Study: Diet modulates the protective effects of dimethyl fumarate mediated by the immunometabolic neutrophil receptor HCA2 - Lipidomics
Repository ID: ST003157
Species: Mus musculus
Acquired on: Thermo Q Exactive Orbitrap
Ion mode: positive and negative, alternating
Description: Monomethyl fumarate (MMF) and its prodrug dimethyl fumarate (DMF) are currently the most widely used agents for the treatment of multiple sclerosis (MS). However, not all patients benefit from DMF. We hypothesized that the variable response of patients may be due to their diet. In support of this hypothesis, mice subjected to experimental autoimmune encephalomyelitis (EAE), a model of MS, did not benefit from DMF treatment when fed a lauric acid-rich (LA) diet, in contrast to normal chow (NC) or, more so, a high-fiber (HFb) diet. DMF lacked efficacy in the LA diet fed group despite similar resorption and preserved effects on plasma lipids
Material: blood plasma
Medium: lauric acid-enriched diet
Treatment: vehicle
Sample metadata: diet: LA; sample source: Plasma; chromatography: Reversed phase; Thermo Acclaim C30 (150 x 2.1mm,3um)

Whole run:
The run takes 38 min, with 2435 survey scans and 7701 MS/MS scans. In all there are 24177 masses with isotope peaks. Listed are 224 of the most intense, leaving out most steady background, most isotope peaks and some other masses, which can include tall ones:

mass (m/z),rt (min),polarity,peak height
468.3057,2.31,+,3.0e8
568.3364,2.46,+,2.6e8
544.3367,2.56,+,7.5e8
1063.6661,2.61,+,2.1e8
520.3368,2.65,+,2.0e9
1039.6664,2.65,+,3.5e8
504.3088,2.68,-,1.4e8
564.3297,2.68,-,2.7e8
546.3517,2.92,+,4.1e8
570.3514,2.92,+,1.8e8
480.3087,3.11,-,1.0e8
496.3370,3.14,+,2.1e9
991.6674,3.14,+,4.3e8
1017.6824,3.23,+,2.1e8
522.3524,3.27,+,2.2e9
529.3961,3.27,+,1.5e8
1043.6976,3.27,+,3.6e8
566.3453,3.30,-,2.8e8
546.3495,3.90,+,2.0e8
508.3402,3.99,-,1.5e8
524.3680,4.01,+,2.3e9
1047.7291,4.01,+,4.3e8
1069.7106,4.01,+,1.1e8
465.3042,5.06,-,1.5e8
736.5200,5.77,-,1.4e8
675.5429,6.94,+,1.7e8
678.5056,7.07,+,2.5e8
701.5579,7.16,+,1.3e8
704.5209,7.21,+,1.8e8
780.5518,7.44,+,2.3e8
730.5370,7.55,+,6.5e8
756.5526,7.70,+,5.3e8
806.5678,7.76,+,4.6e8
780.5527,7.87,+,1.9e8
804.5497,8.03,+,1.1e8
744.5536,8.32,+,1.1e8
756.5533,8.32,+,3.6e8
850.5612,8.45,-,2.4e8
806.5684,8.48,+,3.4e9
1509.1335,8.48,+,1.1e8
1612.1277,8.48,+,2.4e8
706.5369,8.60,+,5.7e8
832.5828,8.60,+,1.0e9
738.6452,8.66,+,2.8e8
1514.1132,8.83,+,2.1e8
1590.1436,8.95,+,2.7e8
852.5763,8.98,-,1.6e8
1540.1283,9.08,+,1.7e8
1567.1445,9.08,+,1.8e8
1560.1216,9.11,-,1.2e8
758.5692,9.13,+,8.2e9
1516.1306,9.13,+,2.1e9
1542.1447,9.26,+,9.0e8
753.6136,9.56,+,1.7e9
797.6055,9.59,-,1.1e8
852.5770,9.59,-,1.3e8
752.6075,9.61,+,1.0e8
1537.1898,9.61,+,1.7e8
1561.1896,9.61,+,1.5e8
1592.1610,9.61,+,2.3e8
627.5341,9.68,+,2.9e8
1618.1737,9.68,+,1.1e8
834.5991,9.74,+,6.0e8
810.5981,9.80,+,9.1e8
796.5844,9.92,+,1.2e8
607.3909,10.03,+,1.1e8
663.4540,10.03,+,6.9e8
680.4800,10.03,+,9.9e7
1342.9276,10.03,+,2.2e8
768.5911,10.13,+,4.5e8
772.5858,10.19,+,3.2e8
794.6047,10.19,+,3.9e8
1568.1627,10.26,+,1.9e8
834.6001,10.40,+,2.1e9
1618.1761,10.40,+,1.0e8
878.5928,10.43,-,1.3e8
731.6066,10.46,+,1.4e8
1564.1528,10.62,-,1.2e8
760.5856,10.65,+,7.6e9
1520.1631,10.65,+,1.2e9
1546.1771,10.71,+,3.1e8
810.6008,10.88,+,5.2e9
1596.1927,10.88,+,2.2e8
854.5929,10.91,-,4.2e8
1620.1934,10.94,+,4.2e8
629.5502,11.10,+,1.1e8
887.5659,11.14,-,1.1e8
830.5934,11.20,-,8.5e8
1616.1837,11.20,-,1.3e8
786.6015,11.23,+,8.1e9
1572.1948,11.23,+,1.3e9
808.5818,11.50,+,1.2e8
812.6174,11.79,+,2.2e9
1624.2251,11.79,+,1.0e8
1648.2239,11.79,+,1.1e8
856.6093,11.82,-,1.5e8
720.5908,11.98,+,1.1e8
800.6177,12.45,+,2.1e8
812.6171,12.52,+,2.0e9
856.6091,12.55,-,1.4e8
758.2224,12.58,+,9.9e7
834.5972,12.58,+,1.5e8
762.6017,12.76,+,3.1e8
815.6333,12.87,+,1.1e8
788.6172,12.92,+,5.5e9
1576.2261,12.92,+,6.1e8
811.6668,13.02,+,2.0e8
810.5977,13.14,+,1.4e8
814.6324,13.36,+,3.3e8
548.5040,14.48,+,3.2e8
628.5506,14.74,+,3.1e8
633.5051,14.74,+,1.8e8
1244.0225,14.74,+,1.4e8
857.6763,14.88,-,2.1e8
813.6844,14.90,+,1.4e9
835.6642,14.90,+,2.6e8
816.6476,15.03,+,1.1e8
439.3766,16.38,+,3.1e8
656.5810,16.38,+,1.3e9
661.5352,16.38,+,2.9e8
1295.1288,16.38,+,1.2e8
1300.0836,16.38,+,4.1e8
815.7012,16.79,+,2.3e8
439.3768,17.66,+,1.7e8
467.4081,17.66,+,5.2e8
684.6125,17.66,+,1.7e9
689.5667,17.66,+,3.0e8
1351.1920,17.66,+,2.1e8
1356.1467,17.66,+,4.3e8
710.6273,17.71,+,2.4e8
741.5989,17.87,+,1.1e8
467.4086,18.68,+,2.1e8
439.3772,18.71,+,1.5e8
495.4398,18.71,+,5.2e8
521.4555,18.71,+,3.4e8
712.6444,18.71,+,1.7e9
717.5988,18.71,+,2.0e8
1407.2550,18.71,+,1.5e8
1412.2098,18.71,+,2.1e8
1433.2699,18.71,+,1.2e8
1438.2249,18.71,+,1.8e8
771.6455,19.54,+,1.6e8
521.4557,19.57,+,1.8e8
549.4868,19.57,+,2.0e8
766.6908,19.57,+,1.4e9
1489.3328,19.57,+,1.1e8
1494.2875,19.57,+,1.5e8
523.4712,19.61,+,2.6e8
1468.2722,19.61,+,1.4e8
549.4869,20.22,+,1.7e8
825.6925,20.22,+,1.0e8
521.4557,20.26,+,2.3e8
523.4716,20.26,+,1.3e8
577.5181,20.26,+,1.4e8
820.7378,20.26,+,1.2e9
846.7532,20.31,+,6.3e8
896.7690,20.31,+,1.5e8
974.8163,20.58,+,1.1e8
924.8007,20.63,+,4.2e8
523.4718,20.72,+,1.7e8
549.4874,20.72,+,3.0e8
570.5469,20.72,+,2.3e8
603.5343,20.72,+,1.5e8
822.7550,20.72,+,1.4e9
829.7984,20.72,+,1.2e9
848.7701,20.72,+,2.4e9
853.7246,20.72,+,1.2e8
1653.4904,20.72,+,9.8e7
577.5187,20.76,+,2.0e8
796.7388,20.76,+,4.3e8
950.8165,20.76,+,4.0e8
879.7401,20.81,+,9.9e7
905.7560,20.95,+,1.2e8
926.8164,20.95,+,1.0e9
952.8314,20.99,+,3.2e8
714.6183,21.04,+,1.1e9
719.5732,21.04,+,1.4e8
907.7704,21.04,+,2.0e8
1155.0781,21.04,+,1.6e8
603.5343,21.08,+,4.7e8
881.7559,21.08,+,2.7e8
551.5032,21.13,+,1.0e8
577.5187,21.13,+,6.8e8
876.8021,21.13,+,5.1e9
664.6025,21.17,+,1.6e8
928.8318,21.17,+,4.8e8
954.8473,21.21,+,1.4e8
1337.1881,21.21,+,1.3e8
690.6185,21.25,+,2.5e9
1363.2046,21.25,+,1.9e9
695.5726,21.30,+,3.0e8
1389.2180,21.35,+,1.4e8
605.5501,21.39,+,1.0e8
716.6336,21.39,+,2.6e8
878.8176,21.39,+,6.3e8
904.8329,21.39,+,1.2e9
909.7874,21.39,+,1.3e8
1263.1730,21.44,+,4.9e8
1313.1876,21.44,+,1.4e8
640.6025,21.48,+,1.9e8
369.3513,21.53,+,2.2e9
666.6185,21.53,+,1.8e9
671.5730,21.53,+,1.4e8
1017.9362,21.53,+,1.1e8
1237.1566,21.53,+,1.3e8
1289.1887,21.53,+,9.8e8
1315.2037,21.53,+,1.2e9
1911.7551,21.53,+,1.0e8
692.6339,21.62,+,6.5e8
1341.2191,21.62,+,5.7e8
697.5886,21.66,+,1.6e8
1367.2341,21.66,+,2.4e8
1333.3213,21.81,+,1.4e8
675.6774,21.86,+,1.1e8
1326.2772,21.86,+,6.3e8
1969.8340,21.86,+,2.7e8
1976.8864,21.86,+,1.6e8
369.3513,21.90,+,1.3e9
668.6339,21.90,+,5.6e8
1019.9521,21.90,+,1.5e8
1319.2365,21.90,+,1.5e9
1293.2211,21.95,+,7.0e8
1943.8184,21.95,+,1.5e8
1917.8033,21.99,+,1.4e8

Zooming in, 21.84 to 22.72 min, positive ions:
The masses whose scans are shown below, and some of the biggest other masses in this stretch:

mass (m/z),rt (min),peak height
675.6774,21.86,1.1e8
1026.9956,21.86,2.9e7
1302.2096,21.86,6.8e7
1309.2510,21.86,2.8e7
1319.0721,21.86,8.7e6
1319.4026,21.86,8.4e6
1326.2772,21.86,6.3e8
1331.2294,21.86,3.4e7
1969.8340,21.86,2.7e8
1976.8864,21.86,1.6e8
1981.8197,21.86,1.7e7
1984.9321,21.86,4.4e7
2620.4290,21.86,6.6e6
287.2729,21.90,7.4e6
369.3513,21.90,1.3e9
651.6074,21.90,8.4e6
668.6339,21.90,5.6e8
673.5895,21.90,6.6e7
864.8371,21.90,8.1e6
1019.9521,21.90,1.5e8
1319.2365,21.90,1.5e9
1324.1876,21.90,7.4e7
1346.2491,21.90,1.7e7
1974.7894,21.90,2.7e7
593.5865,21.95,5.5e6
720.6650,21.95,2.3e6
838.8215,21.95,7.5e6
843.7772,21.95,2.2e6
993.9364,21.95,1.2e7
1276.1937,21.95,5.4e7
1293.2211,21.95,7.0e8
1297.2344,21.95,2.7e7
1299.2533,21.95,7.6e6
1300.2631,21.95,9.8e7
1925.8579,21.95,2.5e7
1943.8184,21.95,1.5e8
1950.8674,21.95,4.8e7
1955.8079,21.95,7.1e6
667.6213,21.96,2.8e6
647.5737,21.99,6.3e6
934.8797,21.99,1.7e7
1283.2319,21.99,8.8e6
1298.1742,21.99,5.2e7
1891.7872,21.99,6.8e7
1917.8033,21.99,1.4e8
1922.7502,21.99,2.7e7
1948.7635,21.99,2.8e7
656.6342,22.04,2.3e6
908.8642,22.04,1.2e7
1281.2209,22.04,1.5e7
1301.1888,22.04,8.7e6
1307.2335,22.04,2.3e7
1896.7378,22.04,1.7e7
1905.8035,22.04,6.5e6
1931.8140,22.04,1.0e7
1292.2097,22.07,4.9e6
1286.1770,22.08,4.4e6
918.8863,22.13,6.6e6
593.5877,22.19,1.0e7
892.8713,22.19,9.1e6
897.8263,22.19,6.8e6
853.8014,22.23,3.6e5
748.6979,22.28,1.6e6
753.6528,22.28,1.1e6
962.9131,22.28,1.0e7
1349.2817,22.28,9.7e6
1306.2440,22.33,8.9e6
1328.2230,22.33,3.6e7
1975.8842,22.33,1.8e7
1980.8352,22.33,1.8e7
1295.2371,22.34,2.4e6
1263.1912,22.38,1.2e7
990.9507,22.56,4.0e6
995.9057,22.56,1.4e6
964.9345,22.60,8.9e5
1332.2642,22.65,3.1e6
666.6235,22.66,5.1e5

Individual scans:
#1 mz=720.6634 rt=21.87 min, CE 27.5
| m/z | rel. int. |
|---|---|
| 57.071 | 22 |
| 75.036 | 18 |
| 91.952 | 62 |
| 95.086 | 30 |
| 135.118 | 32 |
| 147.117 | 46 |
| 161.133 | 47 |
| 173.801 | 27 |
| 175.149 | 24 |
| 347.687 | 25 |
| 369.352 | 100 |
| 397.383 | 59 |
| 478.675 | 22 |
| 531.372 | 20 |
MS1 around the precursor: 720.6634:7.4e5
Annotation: cholesteryl ester; CE 22:3; C49H82O2; [M+NH4]+. Double-bond position and branching are not determined.
Annotated peaks: 57.071 C4H9+; 95.086 C7H11+; 135.118 C10H15+; 147.117 C11H15+; 161.133 C12H17+; 175.149 C13H19+; 369.352 C27H45+; 397.383 C29H49+

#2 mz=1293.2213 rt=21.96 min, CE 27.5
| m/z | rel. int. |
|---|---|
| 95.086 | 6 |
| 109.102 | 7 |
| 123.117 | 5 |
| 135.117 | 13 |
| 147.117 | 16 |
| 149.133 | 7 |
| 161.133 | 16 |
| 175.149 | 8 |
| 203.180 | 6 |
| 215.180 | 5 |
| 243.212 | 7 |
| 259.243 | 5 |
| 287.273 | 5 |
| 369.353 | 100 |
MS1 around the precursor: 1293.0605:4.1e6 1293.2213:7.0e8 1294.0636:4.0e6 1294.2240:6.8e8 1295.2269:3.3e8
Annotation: Fragments with one fitting formula: 161.133 C12H17+, 149.133 C11H17+, 147.117 C11H15+, 135.117 C10H15+, 109.102 C8H13+, 95.086 C7H11+. Formula: undetermined. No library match.

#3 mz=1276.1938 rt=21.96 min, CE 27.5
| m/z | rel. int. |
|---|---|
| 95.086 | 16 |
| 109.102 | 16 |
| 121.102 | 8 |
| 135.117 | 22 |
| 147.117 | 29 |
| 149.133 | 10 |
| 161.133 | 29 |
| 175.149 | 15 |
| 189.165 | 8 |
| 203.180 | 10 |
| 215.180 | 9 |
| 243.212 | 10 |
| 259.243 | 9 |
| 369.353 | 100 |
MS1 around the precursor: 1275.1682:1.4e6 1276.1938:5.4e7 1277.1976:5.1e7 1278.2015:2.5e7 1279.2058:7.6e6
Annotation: Fragments with one fitting formula: 161.133 C12H17+, 149.133 C11H17+, 147.117 C11H15+, 135.117 C10H15+, 121.102 C9H13+, 109.102 C8H13+, 95.086 C7H11+. Formula: undetermined. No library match.

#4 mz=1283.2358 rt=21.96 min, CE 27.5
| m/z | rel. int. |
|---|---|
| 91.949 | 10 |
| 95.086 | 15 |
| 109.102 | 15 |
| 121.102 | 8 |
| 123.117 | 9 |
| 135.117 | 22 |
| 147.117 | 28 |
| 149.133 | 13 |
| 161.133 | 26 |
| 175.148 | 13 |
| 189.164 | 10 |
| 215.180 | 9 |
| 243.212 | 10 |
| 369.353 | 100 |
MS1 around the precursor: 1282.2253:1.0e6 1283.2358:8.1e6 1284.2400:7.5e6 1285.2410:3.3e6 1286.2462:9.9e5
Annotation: Fragments with one fitting formula: 161.133 C12H17+, 147.117 C11H15+, 123.117 C9H15+, 121.102 C9H13+, 109.102 C8H13+, 95.086 C7H11+. Formula: undetermined. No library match.

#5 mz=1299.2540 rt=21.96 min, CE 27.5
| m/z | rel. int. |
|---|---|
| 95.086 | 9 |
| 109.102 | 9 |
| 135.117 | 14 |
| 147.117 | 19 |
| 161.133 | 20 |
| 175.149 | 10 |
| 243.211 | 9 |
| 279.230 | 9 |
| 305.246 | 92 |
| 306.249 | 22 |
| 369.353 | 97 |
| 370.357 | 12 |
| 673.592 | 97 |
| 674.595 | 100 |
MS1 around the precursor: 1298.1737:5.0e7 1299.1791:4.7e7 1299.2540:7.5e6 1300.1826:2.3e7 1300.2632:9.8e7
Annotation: Fragments with one fitting formula: 161.133 C12H17+, 147.117 C11H15+, 135.117 C10H15+, 109.102 C8H13+. Formula: undetermined. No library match. The spectrum may be mixed.

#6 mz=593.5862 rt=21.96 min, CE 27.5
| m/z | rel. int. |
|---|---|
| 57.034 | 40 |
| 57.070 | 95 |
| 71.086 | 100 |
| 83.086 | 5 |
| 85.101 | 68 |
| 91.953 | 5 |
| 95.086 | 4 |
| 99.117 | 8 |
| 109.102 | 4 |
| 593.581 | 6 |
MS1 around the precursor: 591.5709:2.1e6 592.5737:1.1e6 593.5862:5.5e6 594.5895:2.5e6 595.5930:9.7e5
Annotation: Ranked ion formulas (unconfirmed): C39H77O3+, score 0.62. The first would be C39H76O3 as [M+H]+. Assuming C39H77O3+: fragment formulas: 109.102 C8H13+, 99.117 C7H15+, 95.086 C7H11+, 85.101 C6H13+, 83.086 C6H11+, 71.086 C5H11+, 57.070 C4H9+, 57.034 C3H5O+. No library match.

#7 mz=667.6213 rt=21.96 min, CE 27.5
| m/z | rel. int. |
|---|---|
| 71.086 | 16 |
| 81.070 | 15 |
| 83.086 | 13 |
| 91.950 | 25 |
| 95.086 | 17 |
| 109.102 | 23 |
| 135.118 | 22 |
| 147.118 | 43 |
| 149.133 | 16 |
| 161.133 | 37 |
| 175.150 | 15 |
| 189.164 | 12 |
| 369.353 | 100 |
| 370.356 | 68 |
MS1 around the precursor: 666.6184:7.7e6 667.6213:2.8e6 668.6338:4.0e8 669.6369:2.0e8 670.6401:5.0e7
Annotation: [M+NH4]+ of CE 18:2, C45H76O2. The selected precursor is its M+1 isotope peak.

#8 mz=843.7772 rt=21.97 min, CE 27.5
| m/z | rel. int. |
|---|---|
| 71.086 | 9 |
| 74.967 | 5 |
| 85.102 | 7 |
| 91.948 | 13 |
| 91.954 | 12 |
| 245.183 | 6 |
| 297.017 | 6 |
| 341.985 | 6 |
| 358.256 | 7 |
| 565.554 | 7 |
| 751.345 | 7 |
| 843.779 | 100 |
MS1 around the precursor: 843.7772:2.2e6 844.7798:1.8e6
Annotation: Best ion formula, uncertain: C53H104NaO5+. Another ion of the same compound would help confirm this.

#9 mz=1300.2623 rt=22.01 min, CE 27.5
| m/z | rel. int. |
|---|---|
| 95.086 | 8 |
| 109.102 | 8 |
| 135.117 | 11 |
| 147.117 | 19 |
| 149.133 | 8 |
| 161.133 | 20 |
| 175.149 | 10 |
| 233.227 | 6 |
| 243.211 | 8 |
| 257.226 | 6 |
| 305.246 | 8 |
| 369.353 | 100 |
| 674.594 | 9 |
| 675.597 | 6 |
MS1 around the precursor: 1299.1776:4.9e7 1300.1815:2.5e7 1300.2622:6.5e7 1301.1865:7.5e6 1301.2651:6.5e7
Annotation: Fragments with one fitting formula: 161.133 C12H17+, 149.133 C11H17+, 147.117 C11H15+, 135.117 C10H15+, 109.102 C8H13+, 95.086 C7H11+. Formula: undetermined. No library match.

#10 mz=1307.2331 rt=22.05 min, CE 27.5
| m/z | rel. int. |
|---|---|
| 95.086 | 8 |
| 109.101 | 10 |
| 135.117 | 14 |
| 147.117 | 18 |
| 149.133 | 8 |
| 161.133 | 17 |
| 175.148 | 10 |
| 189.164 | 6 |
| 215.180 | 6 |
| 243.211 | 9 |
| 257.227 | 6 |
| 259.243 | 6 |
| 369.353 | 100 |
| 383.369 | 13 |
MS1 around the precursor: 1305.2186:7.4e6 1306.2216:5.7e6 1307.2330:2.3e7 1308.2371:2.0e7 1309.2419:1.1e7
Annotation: Fragments with one fitting formula: 149.133 C11H17+, 147.117 C11H15+, 109.101 C8H13+, 95.086 C7H11+. Formula: undetermined. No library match.

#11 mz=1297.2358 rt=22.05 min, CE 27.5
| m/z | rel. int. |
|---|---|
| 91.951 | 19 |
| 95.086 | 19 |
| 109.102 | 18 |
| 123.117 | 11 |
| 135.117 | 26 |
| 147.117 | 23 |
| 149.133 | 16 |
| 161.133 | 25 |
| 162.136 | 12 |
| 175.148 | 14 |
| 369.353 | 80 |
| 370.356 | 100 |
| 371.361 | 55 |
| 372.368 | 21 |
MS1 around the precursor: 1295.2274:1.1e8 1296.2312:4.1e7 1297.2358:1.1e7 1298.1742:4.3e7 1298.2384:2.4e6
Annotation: Fragments with one fitting formula: 161.133 C12H17+, 149.133 C11H17+, 147.117 C11H15+, 135.117 C10H15+, 123.117 C9H15+, 109.102 C8H13+, 95.086 C7H11+. Formula: undetermined. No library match.

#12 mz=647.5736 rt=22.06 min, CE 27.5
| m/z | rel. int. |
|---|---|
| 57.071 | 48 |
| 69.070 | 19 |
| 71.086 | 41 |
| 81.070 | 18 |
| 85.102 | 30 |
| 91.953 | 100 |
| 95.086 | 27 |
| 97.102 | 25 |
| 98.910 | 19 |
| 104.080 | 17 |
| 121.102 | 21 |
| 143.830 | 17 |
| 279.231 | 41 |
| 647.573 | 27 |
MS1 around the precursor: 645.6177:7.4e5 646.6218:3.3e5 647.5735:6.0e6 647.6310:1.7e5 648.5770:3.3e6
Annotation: Best ion formula, uncertain: C43H76NaO2+.
Annotated peaks: 57.071 C4H9+; 69.070 C5H9+; 71.086 C5H11+; 81.070 C6H9+; 85.102 C6H13+; 95.086 C7H11+; 97.102 C7H13+; 121.102 C9H13+; 647.573 C43H76NaO2+ (precursor)

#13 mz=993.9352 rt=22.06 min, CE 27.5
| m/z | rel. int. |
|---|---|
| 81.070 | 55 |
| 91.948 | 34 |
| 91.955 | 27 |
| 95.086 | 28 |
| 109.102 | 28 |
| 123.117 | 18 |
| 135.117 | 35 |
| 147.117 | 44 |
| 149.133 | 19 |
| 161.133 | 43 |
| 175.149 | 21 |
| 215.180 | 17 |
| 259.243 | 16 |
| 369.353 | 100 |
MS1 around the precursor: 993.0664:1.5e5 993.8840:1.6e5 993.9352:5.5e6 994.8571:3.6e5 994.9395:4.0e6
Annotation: Fragments with one fitting formula: 161.133 C12H17+, 135.117 C10H15+, 109.102 C8H13+, 95.086 C7H11+, 81.070 C6H9+. Formula: undetermined. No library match.

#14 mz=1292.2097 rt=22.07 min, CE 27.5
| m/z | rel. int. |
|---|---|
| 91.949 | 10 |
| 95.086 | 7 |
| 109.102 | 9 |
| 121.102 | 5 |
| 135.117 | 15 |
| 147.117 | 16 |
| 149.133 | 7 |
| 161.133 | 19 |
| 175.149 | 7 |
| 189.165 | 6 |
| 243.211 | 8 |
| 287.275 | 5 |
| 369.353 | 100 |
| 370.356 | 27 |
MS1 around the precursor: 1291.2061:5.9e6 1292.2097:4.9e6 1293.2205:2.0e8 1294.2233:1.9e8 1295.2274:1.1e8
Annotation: Fragments with one fitting formula: 161.133 C12H17+, 135.117 C10H15+, 109.102 C8H13+, 95.086 C7H11+. Formula: undetermined. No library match.

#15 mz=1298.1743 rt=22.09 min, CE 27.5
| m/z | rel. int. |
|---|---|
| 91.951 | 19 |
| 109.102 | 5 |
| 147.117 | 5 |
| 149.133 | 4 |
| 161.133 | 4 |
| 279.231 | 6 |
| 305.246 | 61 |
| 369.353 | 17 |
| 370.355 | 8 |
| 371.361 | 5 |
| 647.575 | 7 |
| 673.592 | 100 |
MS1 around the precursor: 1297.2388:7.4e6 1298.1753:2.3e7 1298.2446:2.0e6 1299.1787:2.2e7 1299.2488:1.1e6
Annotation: Composition C90H153O4+; not identified further. Another ion of the same compound would help confirm this. Much of the strong signal is not assigned to this ion.

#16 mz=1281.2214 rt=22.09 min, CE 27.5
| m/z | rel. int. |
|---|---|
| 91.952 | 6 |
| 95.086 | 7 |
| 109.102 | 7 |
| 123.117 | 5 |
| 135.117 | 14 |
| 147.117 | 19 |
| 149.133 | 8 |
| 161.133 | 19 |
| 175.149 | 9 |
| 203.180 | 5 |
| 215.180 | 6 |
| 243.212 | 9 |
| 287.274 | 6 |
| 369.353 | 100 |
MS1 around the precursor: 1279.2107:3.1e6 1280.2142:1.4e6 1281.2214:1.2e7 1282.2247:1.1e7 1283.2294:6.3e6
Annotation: Fragments with one fitting formula: 161.133 C12H17+, 149.133 C11H17+, 147.117 C11H15+, 135.117 C10H15+, 123.117 C9H15+, 109.102 C8H13+, 95.086 C7H11+. Formula: undetermined. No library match.

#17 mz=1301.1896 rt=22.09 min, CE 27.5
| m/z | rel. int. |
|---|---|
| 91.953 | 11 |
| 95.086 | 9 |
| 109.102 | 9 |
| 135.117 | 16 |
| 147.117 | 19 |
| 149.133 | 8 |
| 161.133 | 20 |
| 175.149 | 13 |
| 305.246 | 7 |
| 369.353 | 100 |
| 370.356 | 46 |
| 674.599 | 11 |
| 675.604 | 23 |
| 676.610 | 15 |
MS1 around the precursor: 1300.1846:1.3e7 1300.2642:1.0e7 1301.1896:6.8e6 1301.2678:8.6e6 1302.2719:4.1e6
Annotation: Fragments with one fitting formula: 161.133 C12H17+, 149.133 C11H17+, 147.117 C11H15+, 135.117 C10H15+, 109.102 C8H13+, 95.086 C7H11+. Formula: undetermined. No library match. The spectrum may be mixed.

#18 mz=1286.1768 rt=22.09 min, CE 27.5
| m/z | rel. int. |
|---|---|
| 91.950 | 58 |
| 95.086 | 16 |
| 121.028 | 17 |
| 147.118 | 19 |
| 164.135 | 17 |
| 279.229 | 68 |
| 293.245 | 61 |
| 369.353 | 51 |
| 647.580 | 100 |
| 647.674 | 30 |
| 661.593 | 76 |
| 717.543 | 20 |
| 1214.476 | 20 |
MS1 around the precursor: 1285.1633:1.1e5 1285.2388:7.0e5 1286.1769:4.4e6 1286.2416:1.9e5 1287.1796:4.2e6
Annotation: Fragments with one fitting formula: 147.118 C11H15+, 95.086 C7H11+. Formula: undetermined. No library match.

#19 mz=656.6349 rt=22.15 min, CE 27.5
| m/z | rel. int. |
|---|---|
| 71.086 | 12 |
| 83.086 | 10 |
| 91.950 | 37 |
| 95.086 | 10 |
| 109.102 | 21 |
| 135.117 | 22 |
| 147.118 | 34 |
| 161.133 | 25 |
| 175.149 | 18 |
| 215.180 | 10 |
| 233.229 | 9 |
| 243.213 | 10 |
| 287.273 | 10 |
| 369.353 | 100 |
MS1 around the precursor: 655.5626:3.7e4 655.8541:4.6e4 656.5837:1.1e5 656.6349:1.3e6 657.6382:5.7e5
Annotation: CE 17:0, C44H78O2, [M+NH4]+; cholesteryl ester by its class-specific fragments.
Annotated peaks: 71.086 C5H11+; 83.086 C6H11+; 95.086 C7H11+; 109.102 C8H13+; 135.117 C10H15+; 147.118 C11H15+; 161.133 C12H17+; 175.149 C13H19+; 215.180 C16H23+; 233.229 C17H29+; 243.213 C18H27+; 287.273 C21H35+; 369.353 C27H45+

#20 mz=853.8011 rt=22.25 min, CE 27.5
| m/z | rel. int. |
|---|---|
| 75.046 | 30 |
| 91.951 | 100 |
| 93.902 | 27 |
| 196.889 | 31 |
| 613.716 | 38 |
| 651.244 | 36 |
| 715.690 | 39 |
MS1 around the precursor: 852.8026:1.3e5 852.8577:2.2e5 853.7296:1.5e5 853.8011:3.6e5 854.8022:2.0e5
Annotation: Best ion formula, uncertain: C55H106NaO4+. Another ion of the same compound would help confirm this. Much of the strong signal is not assigned to this ion.

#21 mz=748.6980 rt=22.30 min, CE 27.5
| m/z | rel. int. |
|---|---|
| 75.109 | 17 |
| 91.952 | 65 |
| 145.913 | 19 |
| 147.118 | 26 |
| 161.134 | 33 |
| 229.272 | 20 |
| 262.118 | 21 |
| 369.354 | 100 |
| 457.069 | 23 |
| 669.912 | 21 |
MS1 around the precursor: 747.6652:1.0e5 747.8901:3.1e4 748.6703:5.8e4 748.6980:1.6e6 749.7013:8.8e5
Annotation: cholesteryl ester; CE 24:3; C51H86O2; [M+NH4]+.
Annotated peaks: 147.118 C11H15+; 161.134 C12H17+; 369.354 C27H45+

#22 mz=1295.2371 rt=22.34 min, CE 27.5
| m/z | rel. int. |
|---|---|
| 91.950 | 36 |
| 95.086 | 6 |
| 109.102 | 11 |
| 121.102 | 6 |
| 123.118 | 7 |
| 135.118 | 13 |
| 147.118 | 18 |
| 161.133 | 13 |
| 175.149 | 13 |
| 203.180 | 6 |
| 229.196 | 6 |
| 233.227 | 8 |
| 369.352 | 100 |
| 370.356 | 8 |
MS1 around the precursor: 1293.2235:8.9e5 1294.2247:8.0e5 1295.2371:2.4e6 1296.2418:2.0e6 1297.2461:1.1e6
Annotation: CCCCCCCCCCCCCCCCC(=O)OC1CCC2(C)C(=CCC3C2CCC2(C)C(C(C)CCCC(C)C)CCC32)C1 or a close isomer (C44H78O2, [2M+NH4]+). Another ion of the same compound would help confirm this.
Annotated peaks: 95.086 C7H11+; 109.102 C8H13+; 121.102 C9H13+; 123.118 C9H15+; 135.118 C10H15+; 147.118 C11H15+; 161.133 C12H17+; 175.149 C13H19+; 203.180 C15H23+; 229.196 C17H25+; 233.227 C17H29+; 369.352 C27H45+

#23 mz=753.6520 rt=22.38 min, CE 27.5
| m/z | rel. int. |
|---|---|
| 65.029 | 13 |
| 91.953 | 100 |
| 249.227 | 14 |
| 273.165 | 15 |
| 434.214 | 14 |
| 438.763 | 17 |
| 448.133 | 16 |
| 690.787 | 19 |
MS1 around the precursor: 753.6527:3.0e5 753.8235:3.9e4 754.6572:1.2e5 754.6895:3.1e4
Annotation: Comes out with scan 21, and the two masses fit one molecule, C51H86O2, as [M+NH4]+ there and [M+Na]+ here. The ion is then C51H86NaO2+.

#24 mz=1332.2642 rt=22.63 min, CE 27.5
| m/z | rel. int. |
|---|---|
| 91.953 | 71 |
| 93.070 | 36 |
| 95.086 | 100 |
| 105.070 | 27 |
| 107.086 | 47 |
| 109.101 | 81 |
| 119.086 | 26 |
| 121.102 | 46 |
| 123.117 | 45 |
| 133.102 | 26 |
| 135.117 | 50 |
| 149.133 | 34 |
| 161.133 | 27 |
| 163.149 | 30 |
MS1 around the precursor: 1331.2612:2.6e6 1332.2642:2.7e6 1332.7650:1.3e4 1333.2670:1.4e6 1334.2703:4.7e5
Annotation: Fragments with one fitting formula: 163.149 C12H19+, 161.133 C12H17+, 149.133 C11H17+, 133.102 C10H13+, 123.117 C9H15+, 121.102 C9H13+, 109.101 C8H13+, 105.070 C8H9+, 93.070 C7H9+. Formula: undetermined. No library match.

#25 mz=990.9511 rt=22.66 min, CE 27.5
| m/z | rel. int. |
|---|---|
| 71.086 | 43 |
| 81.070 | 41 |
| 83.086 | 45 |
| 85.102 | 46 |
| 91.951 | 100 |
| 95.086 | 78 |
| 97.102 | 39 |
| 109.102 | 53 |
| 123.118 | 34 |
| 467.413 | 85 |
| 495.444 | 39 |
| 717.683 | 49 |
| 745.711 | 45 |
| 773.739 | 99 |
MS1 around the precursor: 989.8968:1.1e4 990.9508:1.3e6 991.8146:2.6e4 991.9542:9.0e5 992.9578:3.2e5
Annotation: Composition C63H124NO6+; not identified further. Class: Glycerolipids. A better scan would help confirm this.
Annotated peaks: 71.086 C5H11+; 81.070 C6H9+; 83.086 C6H11+; 85.102 C6H13+; 95.086 C7H11+; 97.102 C7H13+; 109.102 C8H13+; 123.118 C9H15+; 467.413 C29H55O4+; 495.444 C31H59O4+; 717.683 C47H89O4+; 745.711 C49H93O4+; 773.739 C51H97O4+

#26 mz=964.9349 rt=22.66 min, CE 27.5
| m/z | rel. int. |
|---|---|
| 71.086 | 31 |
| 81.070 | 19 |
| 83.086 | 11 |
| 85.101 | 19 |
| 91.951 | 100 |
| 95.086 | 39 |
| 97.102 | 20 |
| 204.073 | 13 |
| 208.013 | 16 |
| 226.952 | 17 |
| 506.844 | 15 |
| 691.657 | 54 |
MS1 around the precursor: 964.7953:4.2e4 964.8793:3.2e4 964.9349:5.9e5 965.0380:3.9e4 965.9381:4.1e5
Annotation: Composition C61H122NO6+; not identified further. A better scan would help confirm this.
Annotated peaks: 71.086 C5H11+; 81.070 C6H9+; 83.086 C6H11+; 85.101 C6H13+; 95.086 C7H11+; 97.102 C7H13+; 691.657 C45H87O4+

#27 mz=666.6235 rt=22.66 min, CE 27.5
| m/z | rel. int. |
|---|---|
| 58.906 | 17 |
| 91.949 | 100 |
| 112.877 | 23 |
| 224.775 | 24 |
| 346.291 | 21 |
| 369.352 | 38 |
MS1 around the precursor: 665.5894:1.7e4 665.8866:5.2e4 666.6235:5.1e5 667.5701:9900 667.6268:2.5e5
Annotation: Likely inorganic or metal-containing ion.

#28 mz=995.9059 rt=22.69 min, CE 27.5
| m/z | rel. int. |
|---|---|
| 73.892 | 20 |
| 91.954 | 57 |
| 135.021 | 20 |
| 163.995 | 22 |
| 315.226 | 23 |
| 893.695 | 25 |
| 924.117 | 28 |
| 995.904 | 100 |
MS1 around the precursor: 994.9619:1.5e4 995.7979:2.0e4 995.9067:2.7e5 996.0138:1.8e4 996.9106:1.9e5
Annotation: Best ion formula, uncertain: C63H120NaO6+. Another ion of the same compound would help confirm this. Much of the strong signal is not assigned to this ion.

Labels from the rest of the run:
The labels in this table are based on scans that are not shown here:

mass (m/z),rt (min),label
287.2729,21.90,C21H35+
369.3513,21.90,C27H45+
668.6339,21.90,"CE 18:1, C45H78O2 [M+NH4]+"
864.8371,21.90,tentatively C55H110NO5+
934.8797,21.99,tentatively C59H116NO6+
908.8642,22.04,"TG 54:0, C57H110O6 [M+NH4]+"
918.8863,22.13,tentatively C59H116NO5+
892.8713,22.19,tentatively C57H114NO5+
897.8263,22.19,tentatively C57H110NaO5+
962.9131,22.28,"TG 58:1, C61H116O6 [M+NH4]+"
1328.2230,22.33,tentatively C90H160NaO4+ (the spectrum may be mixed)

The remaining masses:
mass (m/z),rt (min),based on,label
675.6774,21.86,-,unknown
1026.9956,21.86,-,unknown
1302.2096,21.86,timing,probably [2M+H]+ of the molecule that gives 668.6339 (CE 18:1)
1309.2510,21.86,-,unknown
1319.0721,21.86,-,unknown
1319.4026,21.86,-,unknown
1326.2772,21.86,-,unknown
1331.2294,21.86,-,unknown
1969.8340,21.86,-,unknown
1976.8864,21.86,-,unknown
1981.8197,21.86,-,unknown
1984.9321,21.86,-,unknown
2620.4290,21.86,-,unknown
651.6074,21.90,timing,probably [M+H]+ of the molecule that gives 668.6339 (CE 18:1)
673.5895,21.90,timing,probably [M+Na]+ of the molecule that gives 668.6339 (CE 18:1)
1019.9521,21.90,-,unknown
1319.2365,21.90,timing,probably [2M+NH4]+ of the molecule that gives 668.6339 (CE 18:1)
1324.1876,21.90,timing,probably [2M+Na]+ of the molecule that gives 668.6339 (CE 18:1)
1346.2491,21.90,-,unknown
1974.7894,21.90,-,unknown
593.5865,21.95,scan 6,unknown
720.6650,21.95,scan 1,"CE 22:3, C49H82O2 [M+NH4]+"
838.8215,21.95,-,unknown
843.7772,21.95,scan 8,tentatively C53H104NaO5+
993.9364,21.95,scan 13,unknown
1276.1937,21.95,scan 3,unknown
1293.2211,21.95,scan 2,unknown
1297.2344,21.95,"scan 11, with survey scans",probably an isotope peak of 1293.2211
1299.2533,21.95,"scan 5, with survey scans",probably an isotope peak of 1298.2417
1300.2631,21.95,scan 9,unknown
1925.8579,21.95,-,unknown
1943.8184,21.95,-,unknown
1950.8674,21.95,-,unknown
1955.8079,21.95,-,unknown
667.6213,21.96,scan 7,perhaps an isotope peak of C45H80NO2+
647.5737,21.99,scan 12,tentatively C43H76NaO2+
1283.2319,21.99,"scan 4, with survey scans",probably an isotope peak of 1281.2209
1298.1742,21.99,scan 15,probably C90H153O4+ (the spectrum may be mixed)
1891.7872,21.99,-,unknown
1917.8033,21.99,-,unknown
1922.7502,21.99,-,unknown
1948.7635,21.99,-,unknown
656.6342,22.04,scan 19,"CE 17:0, C44H78O2 [M+NH4]+"
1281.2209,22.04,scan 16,unknown
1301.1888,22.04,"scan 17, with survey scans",probably an isotope peak of 1298.1742
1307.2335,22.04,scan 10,unknown
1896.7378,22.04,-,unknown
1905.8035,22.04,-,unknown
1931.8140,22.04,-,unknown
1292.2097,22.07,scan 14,unknown
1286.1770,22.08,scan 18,unknown
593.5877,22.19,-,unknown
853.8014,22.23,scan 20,tentatively C55H106NaO4+ (the spectrum may be mixed)
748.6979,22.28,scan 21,"CE 24:3, C51H86O2 [M+NH4]+"
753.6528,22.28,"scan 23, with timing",probably [M+Na]+ of the molecule that gives 748.6979 (CE 24:3)
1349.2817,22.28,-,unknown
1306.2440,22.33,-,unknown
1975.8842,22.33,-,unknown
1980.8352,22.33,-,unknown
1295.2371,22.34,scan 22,"likely CCCCCCCCCCCCCCCCC(=O)OC1CCC2(C)C(=CCC3C2CCC2(C)C(C(C)CCCC(C)C)CCC32)C1 or an isomer, C44H78O2 [2M+NH4]+, often an added standard"
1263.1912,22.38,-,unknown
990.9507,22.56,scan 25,probably C63H124NO6+
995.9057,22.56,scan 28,tentatively C63H120NaO6+ (the spectrum may be mixed)
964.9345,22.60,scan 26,probably C61H122NO6+
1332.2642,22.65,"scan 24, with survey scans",probably an isotope peak of 1331.2611
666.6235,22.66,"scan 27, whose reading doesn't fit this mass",unknown

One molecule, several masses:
- At 21.90 min, 6 masses probably come from one molecule, CE 18:1 (C45H78O2): 668.6339 [M+NH4]+, 651.6074 [M+H]+, 673.5895 [M+Na]+, 1302.2096 [2M+H]+, 1324.1876 [2M+Na]+ and 1319.2365 [2M+NH4]+.
- At 22.28 min, 2 masses probably come from one molecule, CE 24:3 (C51H86O2): 748.6979 [M+NH4]+ and 753.6528 [M+Na]+.